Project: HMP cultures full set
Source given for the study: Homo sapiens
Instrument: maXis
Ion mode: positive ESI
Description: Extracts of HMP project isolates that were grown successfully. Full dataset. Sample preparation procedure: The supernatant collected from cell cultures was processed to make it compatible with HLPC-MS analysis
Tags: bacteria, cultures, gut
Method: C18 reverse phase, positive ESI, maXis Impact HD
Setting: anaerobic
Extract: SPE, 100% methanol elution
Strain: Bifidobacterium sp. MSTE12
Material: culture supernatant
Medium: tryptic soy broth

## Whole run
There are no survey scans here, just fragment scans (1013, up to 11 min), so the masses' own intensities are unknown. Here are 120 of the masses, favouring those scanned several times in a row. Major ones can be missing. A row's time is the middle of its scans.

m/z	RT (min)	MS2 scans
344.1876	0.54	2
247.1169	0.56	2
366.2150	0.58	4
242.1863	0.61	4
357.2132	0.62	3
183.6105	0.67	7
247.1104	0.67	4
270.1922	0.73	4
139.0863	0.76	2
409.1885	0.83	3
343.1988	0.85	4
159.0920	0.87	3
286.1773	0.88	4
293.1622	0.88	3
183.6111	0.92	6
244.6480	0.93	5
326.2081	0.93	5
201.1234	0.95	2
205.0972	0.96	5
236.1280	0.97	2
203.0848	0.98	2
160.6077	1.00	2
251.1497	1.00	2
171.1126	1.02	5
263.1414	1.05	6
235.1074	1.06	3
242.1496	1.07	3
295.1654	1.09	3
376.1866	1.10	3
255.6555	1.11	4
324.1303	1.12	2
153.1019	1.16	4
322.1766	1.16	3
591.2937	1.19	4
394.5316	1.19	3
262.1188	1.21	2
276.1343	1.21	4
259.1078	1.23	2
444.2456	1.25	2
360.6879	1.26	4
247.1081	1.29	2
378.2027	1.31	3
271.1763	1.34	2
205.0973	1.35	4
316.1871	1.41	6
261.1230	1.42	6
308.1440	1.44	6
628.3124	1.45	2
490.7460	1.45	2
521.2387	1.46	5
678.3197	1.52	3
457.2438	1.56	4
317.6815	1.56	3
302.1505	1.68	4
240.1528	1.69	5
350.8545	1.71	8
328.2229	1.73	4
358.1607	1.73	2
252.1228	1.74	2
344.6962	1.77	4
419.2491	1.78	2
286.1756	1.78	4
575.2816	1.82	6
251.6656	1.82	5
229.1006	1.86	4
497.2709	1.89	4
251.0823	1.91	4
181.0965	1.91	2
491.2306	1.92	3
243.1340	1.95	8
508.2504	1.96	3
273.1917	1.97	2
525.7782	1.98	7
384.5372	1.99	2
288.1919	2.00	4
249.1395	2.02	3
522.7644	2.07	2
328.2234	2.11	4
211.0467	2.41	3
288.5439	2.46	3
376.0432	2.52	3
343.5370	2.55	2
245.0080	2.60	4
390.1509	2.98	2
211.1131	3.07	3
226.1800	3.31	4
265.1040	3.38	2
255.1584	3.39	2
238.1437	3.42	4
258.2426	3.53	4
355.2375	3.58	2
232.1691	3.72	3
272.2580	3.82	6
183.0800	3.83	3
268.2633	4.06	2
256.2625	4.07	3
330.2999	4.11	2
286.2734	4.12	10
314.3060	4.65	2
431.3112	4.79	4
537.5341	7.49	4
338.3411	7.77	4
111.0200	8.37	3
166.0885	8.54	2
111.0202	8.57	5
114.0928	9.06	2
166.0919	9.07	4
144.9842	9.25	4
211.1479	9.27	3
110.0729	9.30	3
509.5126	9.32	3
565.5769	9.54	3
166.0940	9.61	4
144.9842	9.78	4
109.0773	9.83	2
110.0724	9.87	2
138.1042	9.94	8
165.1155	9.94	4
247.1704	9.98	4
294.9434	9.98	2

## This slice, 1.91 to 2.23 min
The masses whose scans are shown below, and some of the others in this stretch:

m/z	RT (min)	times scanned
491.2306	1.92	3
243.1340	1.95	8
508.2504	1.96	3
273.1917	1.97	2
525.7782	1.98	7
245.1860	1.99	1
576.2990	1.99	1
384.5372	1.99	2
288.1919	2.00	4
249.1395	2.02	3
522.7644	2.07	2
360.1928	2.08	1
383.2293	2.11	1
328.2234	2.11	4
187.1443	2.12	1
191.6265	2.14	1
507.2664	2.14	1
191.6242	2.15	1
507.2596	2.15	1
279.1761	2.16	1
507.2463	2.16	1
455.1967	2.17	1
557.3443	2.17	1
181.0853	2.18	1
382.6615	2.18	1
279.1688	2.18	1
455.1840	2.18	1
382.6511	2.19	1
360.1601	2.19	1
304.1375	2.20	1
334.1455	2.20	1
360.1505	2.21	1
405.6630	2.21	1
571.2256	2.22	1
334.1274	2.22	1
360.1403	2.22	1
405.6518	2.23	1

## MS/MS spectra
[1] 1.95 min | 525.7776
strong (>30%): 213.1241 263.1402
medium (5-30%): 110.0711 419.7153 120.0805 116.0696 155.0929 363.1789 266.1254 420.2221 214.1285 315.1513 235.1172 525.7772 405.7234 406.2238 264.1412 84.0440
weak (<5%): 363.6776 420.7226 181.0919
Small ions: 120.0805 C8H10N+, 116.0696 C5H10NO2+, 84.0440 C4H6NO+. Possible markers: 120.0805 (phenylalanine immonium).

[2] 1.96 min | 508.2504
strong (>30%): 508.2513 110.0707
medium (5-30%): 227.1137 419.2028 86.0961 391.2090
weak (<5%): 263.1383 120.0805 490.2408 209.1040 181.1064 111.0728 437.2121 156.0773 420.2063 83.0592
Likely formula C22H33N7O7 ([M+H]+, ion C22H34N7O7+). Estimated probability 0.93. Class: Polypeptides.
Fragment ions: m/z 83.0592 C4H7N2+ | m/z 86.0961 C5H12N+ | m/z 110.0707 C5H8N3+ | m/z 120.0805 C8H10N+ | m/z 181.1064 C7H17O5+ | m/z 227.1137 C9H15N4O3+ | m/z 263.1383 C14H19N2O3+ | m/z 391.2090 C18H27N6O4+ (C4H7NO3 lost) | m/z 419.2028 C19H27N6O5+ (C3H7NO2 lost) | m/z 437.2121 C19H29N6O6+ (C3H5NO lost) | m/z 490.2408 C22H32N7O6+ (H2O lost) | m/z 508.2513 precursor
Possible structures for C22H33N7O7 [M+H]+ (probability): CCC(C)C(NC(=O)CNC(=O)C1CCC(=O)N1)C(=O)NC(Cc1cnc[nH]1)C(=O)NC(C)C(=O)O (in silico), p=21% | not listed, p=79%

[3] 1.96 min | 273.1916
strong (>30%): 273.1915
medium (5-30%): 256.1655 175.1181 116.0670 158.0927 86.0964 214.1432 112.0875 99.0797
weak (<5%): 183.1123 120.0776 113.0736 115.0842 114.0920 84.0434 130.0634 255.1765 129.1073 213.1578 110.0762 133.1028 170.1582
Likely formula C12H24N4O3 ([M+H]+, ion C12H25N4O3+). Estimated probability 0.96.
Fragment ions: m/z 84.0434 C4H6NO+ (C8H19N3O2 lost) | m/z 86.0964 C5H12N+ (C7H13N3O3 lost) | m/z 99.0797 C6H11O+ (C6H14N4O2 lost) | m/z 112.0875 C5H10N3+ (C7H15NO3 lost) | m/z 114.0920 C6H12NO+ (C6H13N3O2 lost) | m/z 158.0927 C6H12N3O2+ (C6H13NO lost) | m/z 175.1181 C6H15N4O2+ (C6H10O lost) | m/z 183.1123 C9H15N2O2+ (C3H10N2O lost) | m/z 213.1578 C11H21N2O2+ (CH4N2O lost) | m/z 214.1432 C11H20NO3+ (CH5N3 lost) | m/z 256.1655 C12H22N3O3+ (NH3 lost) | m/z 273.1915 precursor
Possible structures for C12H24N4O3 [M+H]+ (probability): Arg-C6:0, CCCCCC(=O)NC(CCCNC(=N)N)C(=O)O (in silico), p=10% | CC(C)CCC(=O)NC(CCCNC(=N)N)C(=O)O (in silico), p=3% | not listed, p=87%

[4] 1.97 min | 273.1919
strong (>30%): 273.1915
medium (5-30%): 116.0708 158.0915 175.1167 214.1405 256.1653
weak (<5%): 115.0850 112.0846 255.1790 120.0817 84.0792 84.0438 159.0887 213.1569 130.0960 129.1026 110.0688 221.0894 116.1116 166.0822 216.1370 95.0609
Tentatively Arg-C6:0, CCCCCC(=O)NC(CCCNC(=N)N)C(=O)O or a related isomer (C12H24N4O3, [M+H]+). The candidate was generated in silico. Estimated probability 0.50.
Fragment ions: m/z 84.0438 C4H6NO+ (C8H19N3O2 lost) | m/z 95.0609 C5H7N2+ (C7H18N2O3 lost) | m/z 115.0850 C5H11N2O+ (C7H14N2O2 lost) | m/z 116.0708 C5H10NO2+ (C7H15N3O lost) | m/z 120.0817 C8H10N+ | m/z 129.1026 C6H13N2O+ (C6H12N2O2 lost) | m/z 130.0960 C5H12N3O+ (C7H13NO2 lost) | m/z 158.0915 C6H12N3O2+ (C6H13NO lost) | m/z 255.1790 C12H23N4O2+ (H2O lost) | m/z 256.1653 C12H22N3O3+ (NH3 lost) | m/z 273.1915 precursor

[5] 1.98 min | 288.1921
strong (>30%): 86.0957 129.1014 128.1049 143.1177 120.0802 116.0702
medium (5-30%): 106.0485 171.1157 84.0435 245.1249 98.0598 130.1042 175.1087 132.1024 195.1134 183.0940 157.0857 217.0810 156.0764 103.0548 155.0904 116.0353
Tentative composition C13H26N3O4+. Estimated probability 0.54.
Fragment ions: m/z 84.0435 C4H6NO+ | m/z 86.0957 C5H12N+ | m/z 98.0598 C5H8NO+ (C8H18N2O3 lost) | m/z 103.0548 C8H7+ | m/z 106.0485 C3H8NO3+ (C10H18N2O lost) | m/z 116.0702 C5H10NO2+ (C8H16N2O2 lost) | m/z 120.0802 C8H10N+ | m/z 129.1014 C6H13N2O+ (C7H13NO3 lost) | m/z 132.1024 C6H14NO2+ (C7H12N2O2 lost) | m/z 143.1177 C7H15N2O+ (C6H11NO3 lost) | m/z 156.0764 C6H10N3O2+ (C7H16O2 lost) | m/z 157.0857 C8H13O3+ (C5H13N3O lost) | m/z 175.1087 C10H13N3+• | m/z 195.1134 C10H15N2O2+
Possible structures for C13H25N3O4 [M+H]+ (probability): Gly-Ile-Val, CCC(C)C(NC(=O)CN)C(=O)NC(C(=O)O)C(C)C, p=14% | Gly-Val-Leu, CC(C)CC(NC(=O)C(NC(=O)CN)C(C)C)C(=O)O, p=6% | Leu-Gly-Val, CC(C)CC(N)C(=O)NCC(=O)NC(C(=O)O)C(C)C, p=5% | Ile-Gly-Val, CCC(C)C(N)C(=O)NCC(=O)NC(C(=O)O)C(C)C, p=4% | not listed, p=71%

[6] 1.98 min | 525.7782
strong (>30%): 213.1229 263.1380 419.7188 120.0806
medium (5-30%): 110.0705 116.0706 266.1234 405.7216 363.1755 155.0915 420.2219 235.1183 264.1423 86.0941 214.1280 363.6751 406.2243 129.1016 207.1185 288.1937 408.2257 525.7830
Small ions: 120.0806 C8H10N+, 116.0706 C5H10NO2+. Possible markers: 120.0806 (phenylalanine immonium).

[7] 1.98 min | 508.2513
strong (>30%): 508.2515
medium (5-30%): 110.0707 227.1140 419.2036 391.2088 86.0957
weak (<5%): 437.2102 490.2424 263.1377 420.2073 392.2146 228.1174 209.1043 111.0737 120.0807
Likely formula C22H33N7O7 ([M+H]+, ion C22H34N7O7+). Estimated probability 0.89.
Fragment ions: m/z 86.0957 C5H12N+ | m/z 110.0707 C5H8N3+ | m/z 120.0807 C8H10N+ | m/z 227.1140 C9H15N4O3+ | m/z 263.1377 C14H19N2O3+ | m/z 391.2088 C18H27N6O4+ (C4H7NO3 lost) | m/z 419.2036 C19H27N6O5+ (C3H7NO2 lost) | m/z 437.2102 C19H29N6O6+ (C3H5NO lost) | m/z 490.2424 C22H32N7O6+ (H2O lost) | m/z 508.2515 precursor
Possible structures for C22H33N7O7 [M+H]+ (probability): CC(C)CC(NC(=O)CNC(=O)C1CCC(=O)N1)C(=O)NC(Cc1cnc[nH]1)C(=O)NC(C)C(=O)O (in silico), p=12% | CCC(C)C(NC(=O)CNC(=O)C1CCC(=O)N1)C(=O)NC(Cc1cnc[nH]1)C(=O)NC(C)C(=O)O (in silico), p=7% | not listed, p=81%

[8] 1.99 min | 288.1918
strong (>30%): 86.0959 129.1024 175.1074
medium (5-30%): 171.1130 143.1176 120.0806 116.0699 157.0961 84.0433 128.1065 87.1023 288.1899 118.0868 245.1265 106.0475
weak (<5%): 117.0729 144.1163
Likely formula C13H25N3O4 ([M+H]+, ion C13H26N3O4+). Estimated probability 0.96. Class: Polypeptides.
Fragment ions: m/z 84.0433 C4H6NO+ | m/z 86.0959 C5H12N+ | m/z 116.0699 C5H10NO2+ (C8H16N2O2 lost) | m/z 118.0868 C5H12NO2+ (C8H14N2O2 lost) | m/z 120.0806 C8H10N+ | m/z 128.1065 C7H14NO+ (C6H12N2O3 lost) | m/z 129.1024 C6H13N2O+ (C7H13NO3 lost) | m/z 143.1176 C7H15N2O+ (C6H11NO3 lost) | m/z 157.0961 C7H13N2O2+ (C6H13NO2 lost) | m/z 171.1130 C8H15N2O2+ (C5H11NO2 lost) | m/z 175.1074 C7H15N2O3+ (C6H11NO lost) | m/z 288.1899 precursor
Possible structures for C13H25N3O4 [M+H]+ (probability): Leu-Gly-Val, CC(C)CC(N)C(=O)NCC(=O)NC(C(=O)O)C(C)C, p=28% | Ile-Gly-Val, CCC(C)C(N)C(=O)NCC(=O)NC(C(=O)O)C(C)C, p=17% | not listed, p=55%

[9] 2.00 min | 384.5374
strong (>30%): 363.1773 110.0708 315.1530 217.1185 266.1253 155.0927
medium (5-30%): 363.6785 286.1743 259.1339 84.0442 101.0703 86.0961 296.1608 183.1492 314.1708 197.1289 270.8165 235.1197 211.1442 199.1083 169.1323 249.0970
Small ions: 101.0703 C4H9N2O+, 86.0961 C5H12N+, 84.0442 C4H6NO+. Possible markers: 86.0961 (leucine or isoleucine immonium), 84.0442 (glutamate or glutamine fragment).

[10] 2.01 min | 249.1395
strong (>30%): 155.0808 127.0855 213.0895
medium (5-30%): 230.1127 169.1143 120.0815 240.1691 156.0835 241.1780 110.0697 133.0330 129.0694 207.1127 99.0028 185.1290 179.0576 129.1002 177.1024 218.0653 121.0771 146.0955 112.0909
Small ions: 129.0694 C10H9+.

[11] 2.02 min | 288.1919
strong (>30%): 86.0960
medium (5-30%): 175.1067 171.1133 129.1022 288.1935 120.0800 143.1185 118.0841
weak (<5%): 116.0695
Likely formula C13H25N3O4 ([M+H]+, ion C13H26N3O4+). Estimated probability 1.00.
Fragment ions: m/z 86.0960 C5H12N+ | m/z 116.0695 C5H10NO2+ (C8H16N2O2 lost) | m/z 120.0800 C8H10N+ | m/z 129.1022 C6H13N2O+ (C7H13NO3 lost) | m/z 143.1185 C7H15N2O+ (C6H11NO3 lost) | m/z 171.1133 C8H15N2O2+ (C5H11NO2 lost) | m/z 175.1067 C7H15N2O3+ (C6H11NO lost) | m/z 288.1935 precursor
Possible structures for C13H25N3O4 [M+H]+ (probability): Leu-Gly-Val, CC(C)CC(N)C(=O)NCC(=O)NC(C(=O)O)C(C)C, p=28% | Ile-Gly-Val, CCC(C)C(N)C(=O)NCC(=O)NC(C(=O)O)C(C)C, p=17% | not listed, p=55%

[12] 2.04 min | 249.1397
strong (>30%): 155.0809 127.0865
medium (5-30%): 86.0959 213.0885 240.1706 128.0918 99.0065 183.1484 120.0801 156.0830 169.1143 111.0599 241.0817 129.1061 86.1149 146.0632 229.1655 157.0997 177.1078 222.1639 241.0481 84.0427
Small ions: 120.0801 C8H10N+, 86.0959 C5H12N+. Possible markers: 86.0959 (leucine or isoleucine immonium).

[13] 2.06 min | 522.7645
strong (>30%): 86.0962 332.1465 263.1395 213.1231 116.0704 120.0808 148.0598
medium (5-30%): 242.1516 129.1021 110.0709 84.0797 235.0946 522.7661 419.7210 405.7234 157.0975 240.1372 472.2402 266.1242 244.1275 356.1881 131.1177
Small ions: 120.0808 C8H10N+, 116.0704 C5H10NO2+, 86.0962 C5H12N+, 84.0797 C5H10N+. Possible markers: 120.0808 (phenylalanine immonium), 86.0962 (leucine or isoleucine immonium), 84.0797 (lysine or pipecolate immonium).

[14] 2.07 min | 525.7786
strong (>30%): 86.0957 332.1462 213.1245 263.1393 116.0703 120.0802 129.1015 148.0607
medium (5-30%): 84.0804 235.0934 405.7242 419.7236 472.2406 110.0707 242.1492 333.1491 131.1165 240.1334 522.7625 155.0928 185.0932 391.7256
Small ions: 120.0802 C8H10N+, 116.0703 C5H10NO2+, 86.0957 C5H12N+, 84.0804 C5H10N+. Possible markers: 120.0802 (phenylalanine immonium), 86.0957 (leucine or isoleucine immonium), 84.0804 (lysine or pipecolate immonium).

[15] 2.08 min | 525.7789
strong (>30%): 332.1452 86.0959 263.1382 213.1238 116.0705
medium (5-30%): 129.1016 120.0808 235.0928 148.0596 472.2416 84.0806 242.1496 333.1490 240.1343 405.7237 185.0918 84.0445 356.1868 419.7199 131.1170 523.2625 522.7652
Small ions: 120.0808 C8H10N+, 116.0705 C5H10NO2+, 86.0959 C5H12N+, 84.0806 C5H10N+, 84.0445 C4H6NO+. Possible markers: 120.0808 (phenylalanine immonium), 86.0959 (leucine or isoleucine immonium), 84.0806 (lysine or pipecolate immonium).

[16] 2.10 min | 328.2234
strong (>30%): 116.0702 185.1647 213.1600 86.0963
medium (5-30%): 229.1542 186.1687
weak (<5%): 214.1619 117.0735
Likely formula C16H29N3O4 ([M+H]+, ion C16H30N3O4+). Estimated probability 1.00.
Fragment ions: m/z 86.0963 C5H12N+ | m/z 116.0702 C5H10NO2+ | m/z 185.1647 C10H21N2O+ (C6H9NO3 lost) | m/z 213.1600 C11H21N2O2+ (C5H9NO2 lost) | m/z 229.1542 C11H21N2O3+ (C5H9NO lost)
Possible structures for C16H29N3O4 [M+H]+ (probability): Val-Leu-Pro, CC(C)CC(NC(=O)C(N)C(C)C)C(=O)N1CCCC1C(=O)O, p=29% | Val-Ile-Pro, CCC(C)C(NC(=O)C(N)C(C)C)C(=O)N1CCCC1C(=O)O, p=14% | Ile-Val-Pro, CCC(C)C(N)C(=O)NC(C(=O)N1CCCC1C(=O)O)C(C)C, p=6% | Leu-Val-Pro, CC(C)CC(N)C(=O)NC(C(=O)N1CCCC1C(=O)O)C(C)C, p=5% | not listed, p=46%

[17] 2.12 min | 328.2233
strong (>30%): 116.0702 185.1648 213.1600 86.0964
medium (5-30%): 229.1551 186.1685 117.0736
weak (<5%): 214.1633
Likely formula C16H29N3O4 ([M+H]+, ion C16H30N3O4+). Estimated probability 1.00.
Fragment ions: m/z 86.0964 C5H12N+ | m/z 116.0702 C5H10NO2+ | m/z 185.1648 C10H21N2O+ (C6H9NO3 lost) | m/z 213.1600 C11H21N2O2+ (C5H9NO2 lost) | m/z 229.1551 C11H21N2O3+ (C5H9NO lost)
Possible structures for C16H29N3O4 [M+H]+ (probability): Val-Leu-Pro, CC(C)CC(NC(=O)C(N)C(C)C)C(=O)N1CCCC1C(=O)O, p=29% | Val-Ile-Pro, CCC(C)C(NC(=O)C(N)C(C)C)C(=O)N1CCCC1C(=O)O, p=14% | Ile-Val-Pro, CCC(C)C(N)C(=O)NC(C(=O)N1CCCC1C(=O)O)C(C)C, p=6% | Leu-Val-Pro, CC(C)CC(N)C(=O)NC(C(=O)N1CCCC1C(=O)O)C(C)C, p=5% | not listed, p=46%

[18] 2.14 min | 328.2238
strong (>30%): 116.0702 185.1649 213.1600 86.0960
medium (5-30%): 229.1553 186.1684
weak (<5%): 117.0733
Likely formula C16H29N3O4 ([M+H]+, ion C16H30N3O4+). Estimated probability 1.00. Class: Carboxylic acids and derivatives.
Fragment ions: m/z 86.0960 C5H12N+ | m/z 116.0702 C5H10NO2+ | m/z 185.1649 C10H21N2O+ (C6H9NO3 lost) | m/z 213.1600 C11H21N2O2+ (C5H9NO2 lost) | m/z 229.1553 C11H21N2O3+ (C5H9NO lost)
Possible structures for C16H29N3O4 [M+H]+ (probability): Val-Leu-Pro, CC(C)CC(NC(=O)C(N)C(C)C)C(=O)N1CCCC1C(=O)O, p=29% | Val-Ile-Pro, CCC(C)C(NC(=O)C(N)C(C)C)C(=O)N1CCCC1C(=O)O, p=14% | Ile-Val-Pro, CCC(C)C(N)C(=O)NC(C(=O)N1CCCC1C(=O)O)C(C)C, p=6% | Leu-Val-Pro, CC(C)CC(N)C(=O)NC(C(=O)N1CCCC1C(=O)O)C(C)C, p=5% | not listed, p=46%

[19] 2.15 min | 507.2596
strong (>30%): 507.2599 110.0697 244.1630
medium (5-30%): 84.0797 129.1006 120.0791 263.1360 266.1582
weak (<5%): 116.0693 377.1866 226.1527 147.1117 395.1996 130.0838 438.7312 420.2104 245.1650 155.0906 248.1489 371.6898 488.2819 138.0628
Small ions: 147.1117 C6H15N2O2+, 116.0693 C5H10NO2+, 84.0797 C5H10N+. Possible markers: 84.0797 (lysine or pipecolate immonium).

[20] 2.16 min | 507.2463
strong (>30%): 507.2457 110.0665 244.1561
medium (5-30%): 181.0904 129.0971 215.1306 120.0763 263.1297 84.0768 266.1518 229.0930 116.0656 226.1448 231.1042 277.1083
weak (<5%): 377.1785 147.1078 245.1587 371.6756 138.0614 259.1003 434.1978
Tentative composition C24H35N4O8+. A better scan would help confirm this. Estimated probability 0.66.
Fragment ions: m/z 120.0763 C3H10N3O2+ | m/z 215.1306 C14H17NO+• | m/z 226.1448 C12H20NO3+ | m/z 229.0930 C8H13N4O4+ | m/z 231.1042 C17H13N+• | m/z 244.1561 C15H20N2O+• | m/z 507.2457 precursor
Possible structures for C24H34N4O8 [M+H]+ (probability): CC(C)C(NC(=O)C1CCCN1C(=O)C(N)Cc1ccc(O)cc1)C(=O)NC(CCC(=O)O)C(=O)O (in silico), p=10% | not listed, p=90%

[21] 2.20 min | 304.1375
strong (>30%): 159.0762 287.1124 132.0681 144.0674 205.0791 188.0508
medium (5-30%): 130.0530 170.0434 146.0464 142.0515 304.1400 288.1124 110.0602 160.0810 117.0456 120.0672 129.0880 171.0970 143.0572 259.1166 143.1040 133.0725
Unassigned.

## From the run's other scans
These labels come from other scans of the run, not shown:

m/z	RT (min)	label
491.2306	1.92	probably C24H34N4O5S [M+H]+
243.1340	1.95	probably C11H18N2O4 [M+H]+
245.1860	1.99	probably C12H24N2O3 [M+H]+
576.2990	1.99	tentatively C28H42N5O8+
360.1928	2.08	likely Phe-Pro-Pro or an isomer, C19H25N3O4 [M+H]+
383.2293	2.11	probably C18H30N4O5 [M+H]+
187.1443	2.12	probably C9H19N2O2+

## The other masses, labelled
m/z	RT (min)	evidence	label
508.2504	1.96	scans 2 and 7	probably C22H33N7O7 [M+H]+
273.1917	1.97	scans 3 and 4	tentatively Arg-C6:0 or an isomer, C12H24N4O3 [M+H]+
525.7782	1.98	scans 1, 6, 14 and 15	not assigned
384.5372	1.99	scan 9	not assigned
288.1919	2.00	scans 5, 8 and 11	probably C13H25N3O4 [M+H]+
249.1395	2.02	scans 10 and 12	not assigned
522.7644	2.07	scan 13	not assigned
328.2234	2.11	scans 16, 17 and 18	probably C16H29N3O4 [M+H]+
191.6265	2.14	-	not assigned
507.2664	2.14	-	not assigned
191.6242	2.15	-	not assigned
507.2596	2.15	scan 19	not assigned
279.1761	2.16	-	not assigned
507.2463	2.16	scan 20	tentatively C24H35N4O8+
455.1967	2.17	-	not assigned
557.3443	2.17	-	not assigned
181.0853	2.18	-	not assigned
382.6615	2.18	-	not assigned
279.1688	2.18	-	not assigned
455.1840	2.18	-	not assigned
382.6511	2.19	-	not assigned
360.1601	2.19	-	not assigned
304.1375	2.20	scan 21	not assigned
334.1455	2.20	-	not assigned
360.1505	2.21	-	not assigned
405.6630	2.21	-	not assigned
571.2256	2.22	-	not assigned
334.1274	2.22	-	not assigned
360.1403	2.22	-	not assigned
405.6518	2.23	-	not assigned